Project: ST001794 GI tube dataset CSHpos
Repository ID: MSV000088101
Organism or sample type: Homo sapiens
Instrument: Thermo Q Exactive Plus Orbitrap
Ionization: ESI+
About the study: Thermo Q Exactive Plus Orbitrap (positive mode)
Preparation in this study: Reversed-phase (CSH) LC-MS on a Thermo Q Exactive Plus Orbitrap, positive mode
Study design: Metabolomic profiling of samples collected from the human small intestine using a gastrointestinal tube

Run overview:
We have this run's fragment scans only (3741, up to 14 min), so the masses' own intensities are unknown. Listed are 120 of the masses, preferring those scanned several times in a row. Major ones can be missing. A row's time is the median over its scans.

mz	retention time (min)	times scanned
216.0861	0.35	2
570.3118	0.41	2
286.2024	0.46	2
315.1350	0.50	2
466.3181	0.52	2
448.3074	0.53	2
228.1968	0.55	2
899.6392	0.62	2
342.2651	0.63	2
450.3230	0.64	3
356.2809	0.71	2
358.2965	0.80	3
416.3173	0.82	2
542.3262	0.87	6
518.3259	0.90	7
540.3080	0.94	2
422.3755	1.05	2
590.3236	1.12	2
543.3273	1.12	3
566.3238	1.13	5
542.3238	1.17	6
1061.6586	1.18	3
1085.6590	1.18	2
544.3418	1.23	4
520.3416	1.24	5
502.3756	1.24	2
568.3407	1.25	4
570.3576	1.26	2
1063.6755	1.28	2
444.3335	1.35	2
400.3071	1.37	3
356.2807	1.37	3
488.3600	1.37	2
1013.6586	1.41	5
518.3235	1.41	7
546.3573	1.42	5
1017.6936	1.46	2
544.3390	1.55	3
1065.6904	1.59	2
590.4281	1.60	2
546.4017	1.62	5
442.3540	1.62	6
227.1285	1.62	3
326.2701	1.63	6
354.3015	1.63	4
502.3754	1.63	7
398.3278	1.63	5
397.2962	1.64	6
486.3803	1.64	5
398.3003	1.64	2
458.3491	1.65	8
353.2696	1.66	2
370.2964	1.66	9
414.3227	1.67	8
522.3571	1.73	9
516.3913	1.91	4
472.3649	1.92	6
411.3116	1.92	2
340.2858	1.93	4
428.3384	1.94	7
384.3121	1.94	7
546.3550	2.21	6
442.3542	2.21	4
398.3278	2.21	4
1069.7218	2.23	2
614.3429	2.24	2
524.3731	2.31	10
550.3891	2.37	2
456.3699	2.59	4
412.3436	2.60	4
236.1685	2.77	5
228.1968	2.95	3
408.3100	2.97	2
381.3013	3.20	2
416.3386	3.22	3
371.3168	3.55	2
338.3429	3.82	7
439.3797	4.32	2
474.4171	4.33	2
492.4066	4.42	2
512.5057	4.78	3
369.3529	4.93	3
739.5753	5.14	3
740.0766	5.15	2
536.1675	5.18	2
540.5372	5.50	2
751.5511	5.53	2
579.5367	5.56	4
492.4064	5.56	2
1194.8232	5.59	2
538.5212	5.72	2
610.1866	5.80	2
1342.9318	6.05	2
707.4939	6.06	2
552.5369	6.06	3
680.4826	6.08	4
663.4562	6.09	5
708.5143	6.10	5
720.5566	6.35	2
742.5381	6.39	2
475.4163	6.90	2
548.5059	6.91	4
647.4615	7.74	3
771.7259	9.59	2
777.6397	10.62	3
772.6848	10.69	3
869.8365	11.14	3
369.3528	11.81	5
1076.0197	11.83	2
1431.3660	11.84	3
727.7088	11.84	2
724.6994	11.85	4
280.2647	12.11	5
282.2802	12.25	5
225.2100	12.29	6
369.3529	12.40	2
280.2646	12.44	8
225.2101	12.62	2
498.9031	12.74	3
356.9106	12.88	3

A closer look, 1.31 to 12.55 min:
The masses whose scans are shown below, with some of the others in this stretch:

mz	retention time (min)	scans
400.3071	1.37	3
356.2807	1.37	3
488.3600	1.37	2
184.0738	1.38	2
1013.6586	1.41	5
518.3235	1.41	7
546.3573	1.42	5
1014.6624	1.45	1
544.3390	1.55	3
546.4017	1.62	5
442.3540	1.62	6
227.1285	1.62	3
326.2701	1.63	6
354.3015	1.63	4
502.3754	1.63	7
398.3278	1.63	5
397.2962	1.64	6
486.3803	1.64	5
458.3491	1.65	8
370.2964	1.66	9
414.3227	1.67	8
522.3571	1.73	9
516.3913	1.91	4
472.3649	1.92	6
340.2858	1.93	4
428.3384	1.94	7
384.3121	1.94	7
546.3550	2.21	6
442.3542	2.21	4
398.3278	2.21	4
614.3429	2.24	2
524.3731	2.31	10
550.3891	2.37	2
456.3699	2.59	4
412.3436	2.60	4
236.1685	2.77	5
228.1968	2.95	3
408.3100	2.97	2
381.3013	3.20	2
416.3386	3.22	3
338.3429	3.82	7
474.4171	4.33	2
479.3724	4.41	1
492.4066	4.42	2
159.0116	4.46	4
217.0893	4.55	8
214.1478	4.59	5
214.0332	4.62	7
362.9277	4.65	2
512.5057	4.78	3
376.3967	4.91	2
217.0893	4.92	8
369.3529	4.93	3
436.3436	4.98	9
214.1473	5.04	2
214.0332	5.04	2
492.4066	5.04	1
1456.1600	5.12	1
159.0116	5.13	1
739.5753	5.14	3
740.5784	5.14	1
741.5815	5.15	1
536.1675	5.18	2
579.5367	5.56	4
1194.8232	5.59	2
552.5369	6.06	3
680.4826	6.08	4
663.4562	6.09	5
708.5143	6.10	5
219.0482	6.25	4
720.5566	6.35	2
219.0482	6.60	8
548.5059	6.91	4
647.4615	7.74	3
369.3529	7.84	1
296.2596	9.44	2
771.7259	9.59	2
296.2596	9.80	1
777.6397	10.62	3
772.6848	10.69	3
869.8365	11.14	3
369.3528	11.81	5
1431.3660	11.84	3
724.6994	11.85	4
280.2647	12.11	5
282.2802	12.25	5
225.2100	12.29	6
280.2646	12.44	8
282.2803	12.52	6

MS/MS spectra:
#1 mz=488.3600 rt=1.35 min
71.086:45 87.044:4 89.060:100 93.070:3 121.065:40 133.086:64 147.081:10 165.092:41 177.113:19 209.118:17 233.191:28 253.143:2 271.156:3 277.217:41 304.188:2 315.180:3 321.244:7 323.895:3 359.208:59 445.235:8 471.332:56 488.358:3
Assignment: [M+NH4]+ of C26H46O7, probably CC(C)(C)CC(C)(C)c1ccc(OCCOCCOCCOCCOCCOCCO)cc1. (p = 0.77). Likely class: Benzene and substituted derivatives.
Annotated peaks:
- 71.086 = C5H11+ from *CC(C)(C)C
- 121.065 = C8H9O+
- 147.081 = C10H11O+
- 165.092 = C10H13O2+
- 209.118 = C12H17O3+
- 233.191 = C16H25O+ from *CCOc1ccc(C(C)(C)CC(C)(C)C)cc1
- 359.208 = C18H31O7+ from *c1ccc(OCCOCCOCCOCCOCCOCCO)cc1
- 471.332 = C26H47O7+ loss of NH3
- 488.358 = C26H50NO7+ (precursor)
Structure candidates for C26H46O7 [M+NH4]+, most likely first:
- 0.77 CC(C)(C)CC(C)(C)c1ccc(OCCOCCOCCOCCOCCOCCO)cc1
- 0.23 none of these

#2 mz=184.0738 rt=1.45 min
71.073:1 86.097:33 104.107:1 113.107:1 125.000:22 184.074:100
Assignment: Tentatively Phosphocholine, C[N+](C)(C)CCOP(=O)([O-])O (C5H15NO4P, [M]+). (p = 0.52).
Annotated peaks:
- 86.097 = C5H12N+ loss of H3PO4
- 125.000 = C2H6O4P+ loss of C3H9N
- 184.074 = C5H15NO4P+ (precursor)
Structure candidates for C5H14NO4P [M]+, most likely first:
- 0.52 Phosphocholine, C[N+](C)(C)CCOP(=O)([O-])O
- 0.48 none of these

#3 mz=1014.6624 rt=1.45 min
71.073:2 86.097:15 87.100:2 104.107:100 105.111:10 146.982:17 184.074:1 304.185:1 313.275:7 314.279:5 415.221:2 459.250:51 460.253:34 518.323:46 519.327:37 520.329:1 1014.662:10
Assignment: Composition C48H100N2NaO14P2+; not identified further. The selected precursor is its M+1 isotope peak. (p = 0.97)

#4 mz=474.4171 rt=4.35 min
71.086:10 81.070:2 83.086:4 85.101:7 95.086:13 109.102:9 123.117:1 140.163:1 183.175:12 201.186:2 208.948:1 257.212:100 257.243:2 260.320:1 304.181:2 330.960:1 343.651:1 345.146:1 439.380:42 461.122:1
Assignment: [M+NH4]+ of DG 12:0_12:0, C27H52O5 (rule-based lipid annotation). Branching and the place of the chain on the backbone are not determined.
Annotated peaks:
- 71.086 = C5H11+
- 83.086 = C6H11+
- 85.101 = C6H13+
- 95.086 = C7H11+
- 109.102 = C8H13+
- 183.175 = C12H23O+
- 257.212 = C15H29O3+
- 439.380 = C27H51O4+ loss of H2O + NH3

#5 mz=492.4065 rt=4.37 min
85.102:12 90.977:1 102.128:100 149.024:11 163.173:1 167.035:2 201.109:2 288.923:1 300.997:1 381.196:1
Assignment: Best ion formula, uncertain: C30H54NO4+. (p = 0.81).
Annotated peaks:
- 85.102 = C6H13+
- 149.024 = C8H5O3+

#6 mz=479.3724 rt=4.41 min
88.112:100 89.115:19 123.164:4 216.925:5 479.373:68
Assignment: Comes out with scan 4, and the two masses fit one molecule, C27H52O5, as [M+NH4]+ there and [M+Na]+ here. So this ion is probably C27H52NaO5+.

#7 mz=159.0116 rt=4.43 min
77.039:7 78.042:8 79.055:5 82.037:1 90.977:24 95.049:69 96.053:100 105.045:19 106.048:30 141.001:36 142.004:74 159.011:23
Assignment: Composition C6H7O3S+; not identified further. Some main peaks are unassigned, so the spectrum may be mixed.

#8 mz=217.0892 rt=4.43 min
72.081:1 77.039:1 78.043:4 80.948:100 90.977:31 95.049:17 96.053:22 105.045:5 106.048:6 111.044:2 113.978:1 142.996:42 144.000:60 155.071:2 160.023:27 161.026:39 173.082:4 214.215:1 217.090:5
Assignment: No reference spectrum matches. Formula: undetermined. Losses from the precursor: C4H8 to 161.026. Low-mass fragments fit 95.049 C6H7O+.

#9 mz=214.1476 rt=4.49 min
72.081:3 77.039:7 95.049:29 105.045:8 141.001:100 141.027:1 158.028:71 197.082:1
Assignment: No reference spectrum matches. Formula: undetermined.

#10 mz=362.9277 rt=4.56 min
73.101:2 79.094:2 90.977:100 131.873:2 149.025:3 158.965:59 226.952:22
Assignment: Likely salt cluster ion. (p = 0.94)

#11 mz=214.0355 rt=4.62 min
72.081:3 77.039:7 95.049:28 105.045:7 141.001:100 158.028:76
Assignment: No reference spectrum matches. Formula: undetermined.

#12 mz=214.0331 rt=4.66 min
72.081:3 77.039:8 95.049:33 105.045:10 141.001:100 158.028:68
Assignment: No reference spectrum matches. Formula: undetermined.

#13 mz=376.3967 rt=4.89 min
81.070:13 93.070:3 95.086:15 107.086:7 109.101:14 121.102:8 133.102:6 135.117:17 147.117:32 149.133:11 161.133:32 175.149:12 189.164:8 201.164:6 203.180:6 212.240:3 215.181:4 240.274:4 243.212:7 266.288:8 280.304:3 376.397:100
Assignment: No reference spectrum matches. Formula: undetermined. Low-mass fragments fit 161.133 C12H17+, 149.133 C11H17+, 147.117 C11H15+, 135.117 C10H15+, 133.102 C10H13+, 121.102 C9H13+, 109.101 C8H13+, 107.086 C8H11+, 95.086 C7H11+, 93.070 C7H9+, 81.070 C6H9+.

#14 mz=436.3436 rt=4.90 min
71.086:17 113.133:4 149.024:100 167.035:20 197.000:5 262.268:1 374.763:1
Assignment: Ion C26H46NO4+, likely [M+NH4]+ of C26H42O4; structure open. (p = 0.93). Likely class: Benzene and substituted derivatives.
Annotated peaks:
- 71.086 = C5H11+
- 113.133 = C8H17+
- 149.024 = C8H5O3+
- 167.035 = C8H7O4+
Structure candidates for C26H42O4 [M+NH4]+, most likely first:
- 0.11 Dinonyl phthalate, CCCCCCCCCOC(=O)c1ccccc1C(=O)OCCCCCCCCC
- 0.05 Octyl decyl phthalate, CCCCCCCCCCOC(=O)c1ccccc1C(=O)OCCCCCCCC
- 0.04 1-O-heptyl 2-O-undecyl benzene-1,2-dicarboxylate, CCCCCCCCCCCOC(=O)c1ccccc1C(=O)OCCCCCCC
- 0.03 bis(2-ethylheptyl) benzene-1,2-dicarboxylate, CCCCCC(CC)COC(=O)c1ccccc1C(=O)OCC(CC)CCCCC
- 0.77 none of these

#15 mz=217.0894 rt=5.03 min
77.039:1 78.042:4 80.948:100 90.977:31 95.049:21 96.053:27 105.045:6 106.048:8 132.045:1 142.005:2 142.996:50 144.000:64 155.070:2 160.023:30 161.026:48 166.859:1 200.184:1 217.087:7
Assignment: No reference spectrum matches. Formula: undetermined. Losses from the precursor: C4H8 to 161.026. Low-mass fragments fit 95.049 C6H7O+.

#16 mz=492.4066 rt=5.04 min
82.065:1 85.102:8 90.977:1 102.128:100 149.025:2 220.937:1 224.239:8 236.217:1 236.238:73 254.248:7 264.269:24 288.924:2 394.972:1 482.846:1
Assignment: Best ion formula, uncertain: C30H54NO4+. (p = 0.74).
Annotated peaks:
- 85.102 = C6H13+
- 102.128 = C6H16N+
- 224.239 = C15H30N+
- 236.238 = C16H30N+
- 264.269 = C18H34N+
Structure candidates for C30H53NO4 [M+H]+, most likely first:
- 0.41 CCCCCCNC(=O)CCC(C)C1CCC2C3C(O)CC4CC(O)CCC4(C)C3CC(O)C12C
- 0.07 CCCCCCNC(=O)CCC(C)C1CCC2C3C(O)C(O)C4CC(O)CCC4(C)C3CCC12C (in silico)
- 0.52 none of these

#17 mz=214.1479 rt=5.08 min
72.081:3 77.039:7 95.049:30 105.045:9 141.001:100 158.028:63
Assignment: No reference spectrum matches. Formula: undetermined.

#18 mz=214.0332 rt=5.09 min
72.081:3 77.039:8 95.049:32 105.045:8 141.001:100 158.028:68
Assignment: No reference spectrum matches. Formula: undetermined.

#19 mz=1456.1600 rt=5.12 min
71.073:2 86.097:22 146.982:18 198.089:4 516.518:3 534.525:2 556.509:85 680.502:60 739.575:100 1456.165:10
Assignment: Composition C80H162N4NaO12P2+; not identified further. This ion alone may not settle the call. Some main peaks are unassigned, so the spectrum may be mixed.

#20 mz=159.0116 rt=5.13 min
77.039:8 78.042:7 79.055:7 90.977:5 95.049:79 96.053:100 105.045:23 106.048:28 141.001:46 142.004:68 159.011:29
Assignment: Composition C6H7O3S+; not identified further. Some main peaks are unassigned, so the spectrum may be mixed.

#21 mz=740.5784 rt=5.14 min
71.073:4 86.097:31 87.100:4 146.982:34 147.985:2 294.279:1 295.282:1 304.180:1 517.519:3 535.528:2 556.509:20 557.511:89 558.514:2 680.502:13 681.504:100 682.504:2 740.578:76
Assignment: Composition C40H81N2NaO6P+; not identified further. (p = 0.96) Likely class: Sphingolipids. The selected precursor is its M+1 isotope peak.

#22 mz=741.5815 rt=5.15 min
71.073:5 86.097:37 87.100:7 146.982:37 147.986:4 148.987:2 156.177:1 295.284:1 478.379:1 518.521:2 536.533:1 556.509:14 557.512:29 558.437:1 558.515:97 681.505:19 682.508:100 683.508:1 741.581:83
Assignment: Best ion formula, uncertain: C40H81N2NaO6P+. The selected precursor is its M+2 isotope peak. (p = 0.72)

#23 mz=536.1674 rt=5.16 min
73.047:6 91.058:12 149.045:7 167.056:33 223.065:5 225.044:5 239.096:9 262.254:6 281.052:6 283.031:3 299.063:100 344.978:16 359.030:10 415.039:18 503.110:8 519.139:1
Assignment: Likely siloxane background ion. (p = 0.95)

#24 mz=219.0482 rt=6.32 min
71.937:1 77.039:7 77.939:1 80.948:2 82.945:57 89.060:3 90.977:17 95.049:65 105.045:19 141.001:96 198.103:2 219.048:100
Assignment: C12H10O2S, seen as [M+H]+; assigned to Diphenylsulfone, O=S(=O)(c1ccccc1)c1ccccc1. (p = 0.91). Likely class: Benzene and substituted derivatives.
Annotated peaks:
- 77.039 = C6H5+ phenyl
- 95.049 = C6H7O+ loss of C6H4OS
- 141.001 = C6H5O2S+ from *S(=O)(=O)c1ccccc1
- 219.048 = C12H11O2S+ (precursor)
Structure candidates for C12H10O2S [M+H]+, most likely first:
- 0.91 Diphenylsulfone, O=S(=O)(c1ccccc1)c1ccccc1
- 0.09 none of these

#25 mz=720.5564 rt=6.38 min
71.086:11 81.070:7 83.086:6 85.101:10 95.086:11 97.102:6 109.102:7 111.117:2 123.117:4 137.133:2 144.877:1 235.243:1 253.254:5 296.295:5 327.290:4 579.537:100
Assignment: PE 34:0, C39H78NO8P, [M+H]+; phosphatidylethanolamine by its class-specific fragments.
Annotated peaks:
- 71.086 = C5H11+
- 81.070 = C6H9+
- 83.086 = C6H11+
- 85.101 = C6H13+
- 95.086 = C7H11+
- 97.102 = C7H13+
- 109.102 = C8H13+
- 253.254 = C17H33O+
- 296.295 = C19H38NO+
- 579.537 = C37H71O4+ loss of C2H8NO4P

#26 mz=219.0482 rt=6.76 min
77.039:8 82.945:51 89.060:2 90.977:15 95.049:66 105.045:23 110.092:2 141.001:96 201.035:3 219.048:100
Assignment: C12H10O2S, seen as [M+H]+; assigned to Diphenylsulfone, O=S(=O)(c1ccccc1)c1ccccc1. (p = 0.91). Likely class: Benzene and substituted derivatives.
Annotated peaks:
- 77.039 = C6H5+ phenyl
- 95.049 = C6H7O+ loss of C6H4OS
- 141.001 = C6H5O2S+ from *S(=O)(=O)c1ccccc1
- 219.048 = C12H11O2S+ (precursor)
Structure candidates for C12H10O2S [M+H]+, most likely first:
- 0.91 Diphenylsulfone, O=S(=O)(c1ccccc1)c1ccccc1
- 0.09 none of these

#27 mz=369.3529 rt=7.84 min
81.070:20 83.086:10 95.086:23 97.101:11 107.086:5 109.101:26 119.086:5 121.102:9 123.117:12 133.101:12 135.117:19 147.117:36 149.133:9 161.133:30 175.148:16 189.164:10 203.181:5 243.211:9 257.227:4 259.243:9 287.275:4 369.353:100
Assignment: Composition C27H45+; not identified further. (p = 1.00). Likely class: Steroids and steroid derivatives.
Annotated peaks:
- 81.070 = C6H9+
- 83.086 = C6H11+
- 95.086 = C7H11+
- 97.101 = C7H13+
- 107.086 = C8H11+
- 109.101 = C8H13+
- 119.086 = C9H11+
- 121.102 = C9H13+
- 123.117 = C9H15+
- 133.101 = C10H13+
- 135.117 = C10H15+
- 147.117 = C11H15+
- 149.133 = C11H17+
- 161.133 = C12H17+
- 175.148 = C13H19+ loss of C14H26
- 189.164 = C14H21+ loss of C13H24
- 203.181 = C15H23+ loss of C12H22
- 243.211 = C18H27+ loss of C9H18
- 257.227 = C19H29+ loss of C8H16
- 259.243 = C19H31+ loss of C8H14
- 287.275 = C21H35+ loss of C6H10
- 369.353 = C27H45+ (precursor)

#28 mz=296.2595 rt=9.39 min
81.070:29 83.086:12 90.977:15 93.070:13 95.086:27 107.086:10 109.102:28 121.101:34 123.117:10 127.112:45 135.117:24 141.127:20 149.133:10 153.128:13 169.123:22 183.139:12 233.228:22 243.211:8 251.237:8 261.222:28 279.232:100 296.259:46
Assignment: Composition C18H34NO2+; not identified further. (p = 0.98).
Annotated peaks:
- 81.070 = C6H9+
- 83.086 = C6H11+
- 93.070 = C7H9+
- 95.086 = C7H11+
- 107.086 = C8H11+ loss of C10H23NO2
- 109.102 = C8H13+ loss of C10H21NO2
- 121.101 = C9H13+ loss of C9H21NO2
- 123.117 = C9H15+ loss of C9H19NO2
- 127.112 = C8H15O+ loss of C10H19NO
- 135.117 = C10H15+ loss of C8H19NO2
- 141.127 = C9H17O+ loss of C9H17NO
- 149.133 = C11H17+ loss of C7H17NO2
- 153.128 = C10H17O+ loss of C8H17NO
- 169.123 = C10H17O2+ loss of C8H17N
- 183.139 = C11H19O2+ loss of C7H15N
- 233.228 = C17H29+ loss of CH5NO2
- 243.211 = C18H27+ loss of 2 H2O + NH3
- 261.222 = C18H29O+ loss of H2O + NH3
- 279.232 = C18H31O2+ loss of NH3
- 296.259 = C18H34NO2+ (precursor)

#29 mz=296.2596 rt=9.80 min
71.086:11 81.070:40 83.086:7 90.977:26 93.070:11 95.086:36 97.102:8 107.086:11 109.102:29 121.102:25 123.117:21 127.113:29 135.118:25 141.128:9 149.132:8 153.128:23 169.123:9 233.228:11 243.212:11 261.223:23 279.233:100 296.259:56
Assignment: Composition C18H34NO2+; not identified further. (p = 0.98).
Annotated peaks:
- 71.086 = C5H11+
- 81.070 = C6H9+
- 83.086 = C6H11+
- 93.070 = C7H9+
- 95.086 = C7H11+
- 97.102 = C7H13+ loss of C11H21NO2
- 107.086 = C8H11+ loss of C10H23NO2
- 109.102 = C8H13+ loss of C10H21NO2
- 121.102 = C9H13+ loss of C9H21NO2
- 123.117 = C9H15+ loss of C9H19NO2
- 127.113 = C8H15O+ loss of C10H19NO
- 135.118 = C10H15+ loss of C8H19NO2
- 141.128 = C9H17O+ loss of C9H17NO
- 149.132 = C11H17+ loss of C7H17NO2
- 153.128 = C10H17O+ loss of C8H17NO
- 169.123 = C10H17O2+ loss of C8H17N
- 233.228 = C17H29+ loss of CH5NO2
- 243.212 = C18H27+ loss of 2 H2O + NH3
- 261.223 = C18H29O+ loss of H2O + NH3
- 279.233 = C18H31O2+ loss of NH3
- 296.259 = C18H34NO2+ (precursor)

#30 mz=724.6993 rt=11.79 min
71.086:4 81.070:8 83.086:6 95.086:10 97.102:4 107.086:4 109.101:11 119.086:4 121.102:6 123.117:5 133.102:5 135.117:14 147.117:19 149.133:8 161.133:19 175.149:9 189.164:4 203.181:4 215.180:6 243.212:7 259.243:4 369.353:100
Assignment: Level 3: CE 22:1 | C49H86O2 | [M+NH4]+.
Annotated peaks:
- 71.086 = C5H11+
- 81.070 = C6H9+
- 83.086 = C6H11+
- 95.086 = C7H11+
- 97.102 = C7H13+
- 107.086 = C8H11+
- 109.101 = C8H13+
- 119.086 = C9H11+
- 121.102 = C9H13+
- 123.117 = C9H15+
- 133.102 = C10H13+
- 135.117 = C10H15+
- 147.117 = C11H15+
- 149.133 = C11H17+
- 161.133 = C12H17+
- 175.149 = C13H19+
- 189.164 = C14H21+
- 203.181 = C15H23+
- 215.180 = C16H23+
- 243.212 = C18H27+
- 259.243 = C19H31+
- 369.353 = C27H45+

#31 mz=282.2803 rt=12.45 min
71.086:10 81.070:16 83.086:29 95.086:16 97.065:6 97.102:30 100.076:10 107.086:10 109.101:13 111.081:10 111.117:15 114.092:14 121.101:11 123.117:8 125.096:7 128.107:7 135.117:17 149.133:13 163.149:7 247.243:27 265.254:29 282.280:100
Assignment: C18H35NO, seen as [M+H]+: FA 18:1 amide. Double-bond position and branching are not determined. Belongs to fatty acid amide.
Annotated peaks:
- 81.070 = C6H9+
- 83.086 = C6H11+ loss of C12H25NO
- 95.086 = C7H11+ loss of C11H25NO
- 97.065 = C6H9O+ loss of C12H27N
- 97.102 = C7H13+ loss of C11H23NO
- 100.076 = C5H10NO+ loss of C13H26
- 107.086 = C8H11+
- 109.101 = C8H13+ loss of C10H23NO
- 111.081 = C7H11O+ loss of C11H25N
- 111.117 = C8H15+ loss of C10H21NO
- 114.092 = C6H12NO+ loss of C12H24
- 121.101 = C9H13+
- 123.117 = C9H15+ loss of C9H21NO
- 125.096 = C8H13O+ loss of C10H23N
- 128.107 = C7H14NO+ loss of C11H22
- 135.117 = C10H15+
- 149.133 = C11H17+
- 247.243 = C18H31+ loss of H2O + NH3
- 265.254 = C18H33O+ loss of NH3
- 282.280 = C18H36NO+ (precursor)

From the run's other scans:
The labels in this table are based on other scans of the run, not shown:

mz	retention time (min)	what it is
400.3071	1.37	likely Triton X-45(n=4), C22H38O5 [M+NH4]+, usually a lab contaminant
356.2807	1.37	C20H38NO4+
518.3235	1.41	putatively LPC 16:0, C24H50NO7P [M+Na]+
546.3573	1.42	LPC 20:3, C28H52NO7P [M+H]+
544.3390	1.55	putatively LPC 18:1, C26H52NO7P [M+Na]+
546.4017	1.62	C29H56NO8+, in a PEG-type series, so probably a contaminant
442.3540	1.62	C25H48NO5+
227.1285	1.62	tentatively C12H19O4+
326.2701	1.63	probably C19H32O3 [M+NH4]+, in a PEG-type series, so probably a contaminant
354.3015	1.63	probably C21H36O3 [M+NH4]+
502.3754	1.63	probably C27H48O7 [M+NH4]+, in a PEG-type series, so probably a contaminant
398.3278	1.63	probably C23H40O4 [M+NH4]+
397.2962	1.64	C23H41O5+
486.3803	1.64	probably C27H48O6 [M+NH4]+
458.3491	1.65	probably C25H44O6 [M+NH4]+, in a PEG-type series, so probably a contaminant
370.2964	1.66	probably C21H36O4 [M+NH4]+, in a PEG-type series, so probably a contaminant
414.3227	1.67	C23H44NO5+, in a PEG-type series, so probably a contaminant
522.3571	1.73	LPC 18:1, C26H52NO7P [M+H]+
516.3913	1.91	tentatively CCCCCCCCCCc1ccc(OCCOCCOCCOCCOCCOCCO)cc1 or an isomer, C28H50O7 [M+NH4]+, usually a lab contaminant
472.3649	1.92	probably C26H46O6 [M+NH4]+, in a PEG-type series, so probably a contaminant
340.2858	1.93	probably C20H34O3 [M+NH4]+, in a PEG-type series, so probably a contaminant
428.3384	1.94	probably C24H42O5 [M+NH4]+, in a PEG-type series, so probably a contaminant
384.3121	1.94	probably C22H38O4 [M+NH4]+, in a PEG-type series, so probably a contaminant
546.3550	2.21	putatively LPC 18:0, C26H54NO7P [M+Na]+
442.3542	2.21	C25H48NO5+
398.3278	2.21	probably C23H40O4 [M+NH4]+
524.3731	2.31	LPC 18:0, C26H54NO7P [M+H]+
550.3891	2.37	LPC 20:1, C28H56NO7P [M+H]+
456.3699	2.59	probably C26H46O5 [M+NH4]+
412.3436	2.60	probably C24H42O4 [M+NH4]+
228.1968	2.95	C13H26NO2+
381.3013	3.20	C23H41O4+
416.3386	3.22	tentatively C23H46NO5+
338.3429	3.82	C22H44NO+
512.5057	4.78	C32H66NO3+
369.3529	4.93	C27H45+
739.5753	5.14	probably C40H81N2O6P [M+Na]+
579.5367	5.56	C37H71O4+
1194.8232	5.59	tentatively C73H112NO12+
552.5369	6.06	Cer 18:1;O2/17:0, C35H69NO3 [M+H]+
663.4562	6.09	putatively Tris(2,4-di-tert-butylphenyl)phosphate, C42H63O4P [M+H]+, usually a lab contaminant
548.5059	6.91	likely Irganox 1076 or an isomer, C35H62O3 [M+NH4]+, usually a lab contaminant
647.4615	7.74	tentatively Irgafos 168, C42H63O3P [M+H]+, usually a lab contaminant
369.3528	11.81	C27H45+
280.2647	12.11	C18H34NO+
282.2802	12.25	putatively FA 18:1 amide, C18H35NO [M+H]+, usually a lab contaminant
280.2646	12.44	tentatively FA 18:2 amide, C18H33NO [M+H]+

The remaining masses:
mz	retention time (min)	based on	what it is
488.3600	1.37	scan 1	likely CC(C)(C)CC(C)(C)c1ccc(OCCOCCOCCOCCOCCOCCO)cc1, C26H46O7 [M+NH4]+, usually a lab contaminant
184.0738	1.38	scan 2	tentatively Phosphocholine, C5H15NO4P [M]+
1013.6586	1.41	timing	probably [2M+Na]+ of the molecule that gives 518.3235 (putatively LPC 16:0)
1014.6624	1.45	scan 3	perhaps an isotope peak of C48H100N2NaO14P2+
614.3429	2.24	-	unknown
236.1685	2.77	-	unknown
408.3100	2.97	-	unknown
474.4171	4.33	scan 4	DG 12:0_12:0, C27H52O5 [M+NH4]+
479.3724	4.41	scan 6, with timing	probably [M+Na]+ of the molecule that gives 474.4171 (DG 12:0_12:0)
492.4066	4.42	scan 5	tentatively C30H54NO4+
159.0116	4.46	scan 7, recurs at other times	probably C6H7O3S+ (the spectrum may be mixed) (perhaps background, or a peak's tail)
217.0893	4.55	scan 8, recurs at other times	unknown (perhaps background, or a peak's tail)
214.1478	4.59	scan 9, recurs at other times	unknown (perhaps background, or a peak's tail)
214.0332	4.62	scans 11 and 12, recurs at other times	unknown (perhaps background, or a peak's tail)
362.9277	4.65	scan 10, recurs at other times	probably a salt cluster ion (perhaps background, or a peak's tail)
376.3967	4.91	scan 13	unknown
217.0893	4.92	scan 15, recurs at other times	unknown (perhaps background, or a peak's tail)
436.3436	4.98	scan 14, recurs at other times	probably C26H42O4 [M+NH4]+ (perhaps background, or a peak's tail)
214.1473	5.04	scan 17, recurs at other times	unknown (perhaps background, or a peak's tail)
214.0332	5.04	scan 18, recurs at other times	unknown (perhaps background, or a peak's tail)
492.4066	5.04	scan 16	tentatively C30H54NO4+
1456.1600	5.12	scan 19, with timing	probably [2M+Na]+ of the molecule that gives 739.5753 (C40H81N2O6P)
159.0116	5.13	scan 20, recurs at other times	probably C6H7O3S+ (the spectrum may be mixed) (perhaps background, or a peak's tail)
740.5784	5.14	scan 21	perhaps an isotope peak of C40H81N2NaO6P+
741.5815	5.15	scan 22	perhaps an isotope peak of C40H81N2NaO6P+
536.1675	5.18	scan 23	probably a siloxane background ion
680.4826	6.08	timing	probably [M+NH4]+ of the molecule that gives 663.4562 (putatively Tris(2,4-di-tert-butylphenyl)phosphate), usually a lab contaminant
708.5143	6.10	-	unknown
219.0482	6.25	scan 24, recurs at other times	Diphenylsulfone, C12H10O2S [M+H]+, usually a lab contaminant (perhaps background, or a peak's tail)
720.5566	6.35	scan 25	PE 34:0, C39H78NO8P [M+H]+
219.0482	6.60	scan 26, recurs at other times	Diphenylsulfone, C12H10O2S [M+H]+, usually a lab contaminant (perhaps background, or a peak's tail)
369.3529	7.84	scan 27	C27H45+
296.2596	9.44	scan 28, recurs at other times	C18H34NO2+ (perhaps background, or a peak's tail)
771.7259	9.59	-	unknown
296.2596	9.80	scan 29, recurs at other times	C18H34NO2+ (perhaps background, or a peak's tail)
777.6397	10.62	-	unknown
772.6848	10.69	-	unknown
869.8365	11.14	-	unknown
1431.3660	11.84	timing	probably [2M+NH4]+ of the molecule that gives 724.6994 (CE 22:1)
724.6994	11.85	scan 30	CE 22:1, C49H86O2 [M+NH4]+
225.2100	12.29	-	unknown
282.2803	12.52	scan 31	putatively FA 18:1 amide, C18H35NO [M+H]+, usually a lab contaminant

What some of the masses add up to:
- At 1.41 min, 2 masses probably come from one molecule, putatively LPC 16:0 (C24H50NO7P): 518.3235 [M+Na]+ and 1013.6586 [2M+Na]+.
- At 4.33 min, 2 masses probably come from one molecule, DG 12:0_12:0 (C27H52O5): 474.4171 [M+NH4]+ and 479.3724 [M+Na]+.
- At 5.14 min, 2 masses probably come from one molecule, C40H81N2O6P: 739.5753 [M+Na]+ and 1456.1600 [2M+Na]+.
- At 6.09 min, 2 masses probably come from one molecule, putatively Tris(2,4-di-tert-butylphenyl)phosphate (C42H63O4P), usually a lab contaminant: 663.4562 [M+H]+ and 680.4826 [M+NH4]+.
- At 11.85 min, 2 masses probably come from one molecule, CE 22:1 (C49H86O2): 724.6994 [M+NH4]+ and 1431.3660 [2M+NH4]+.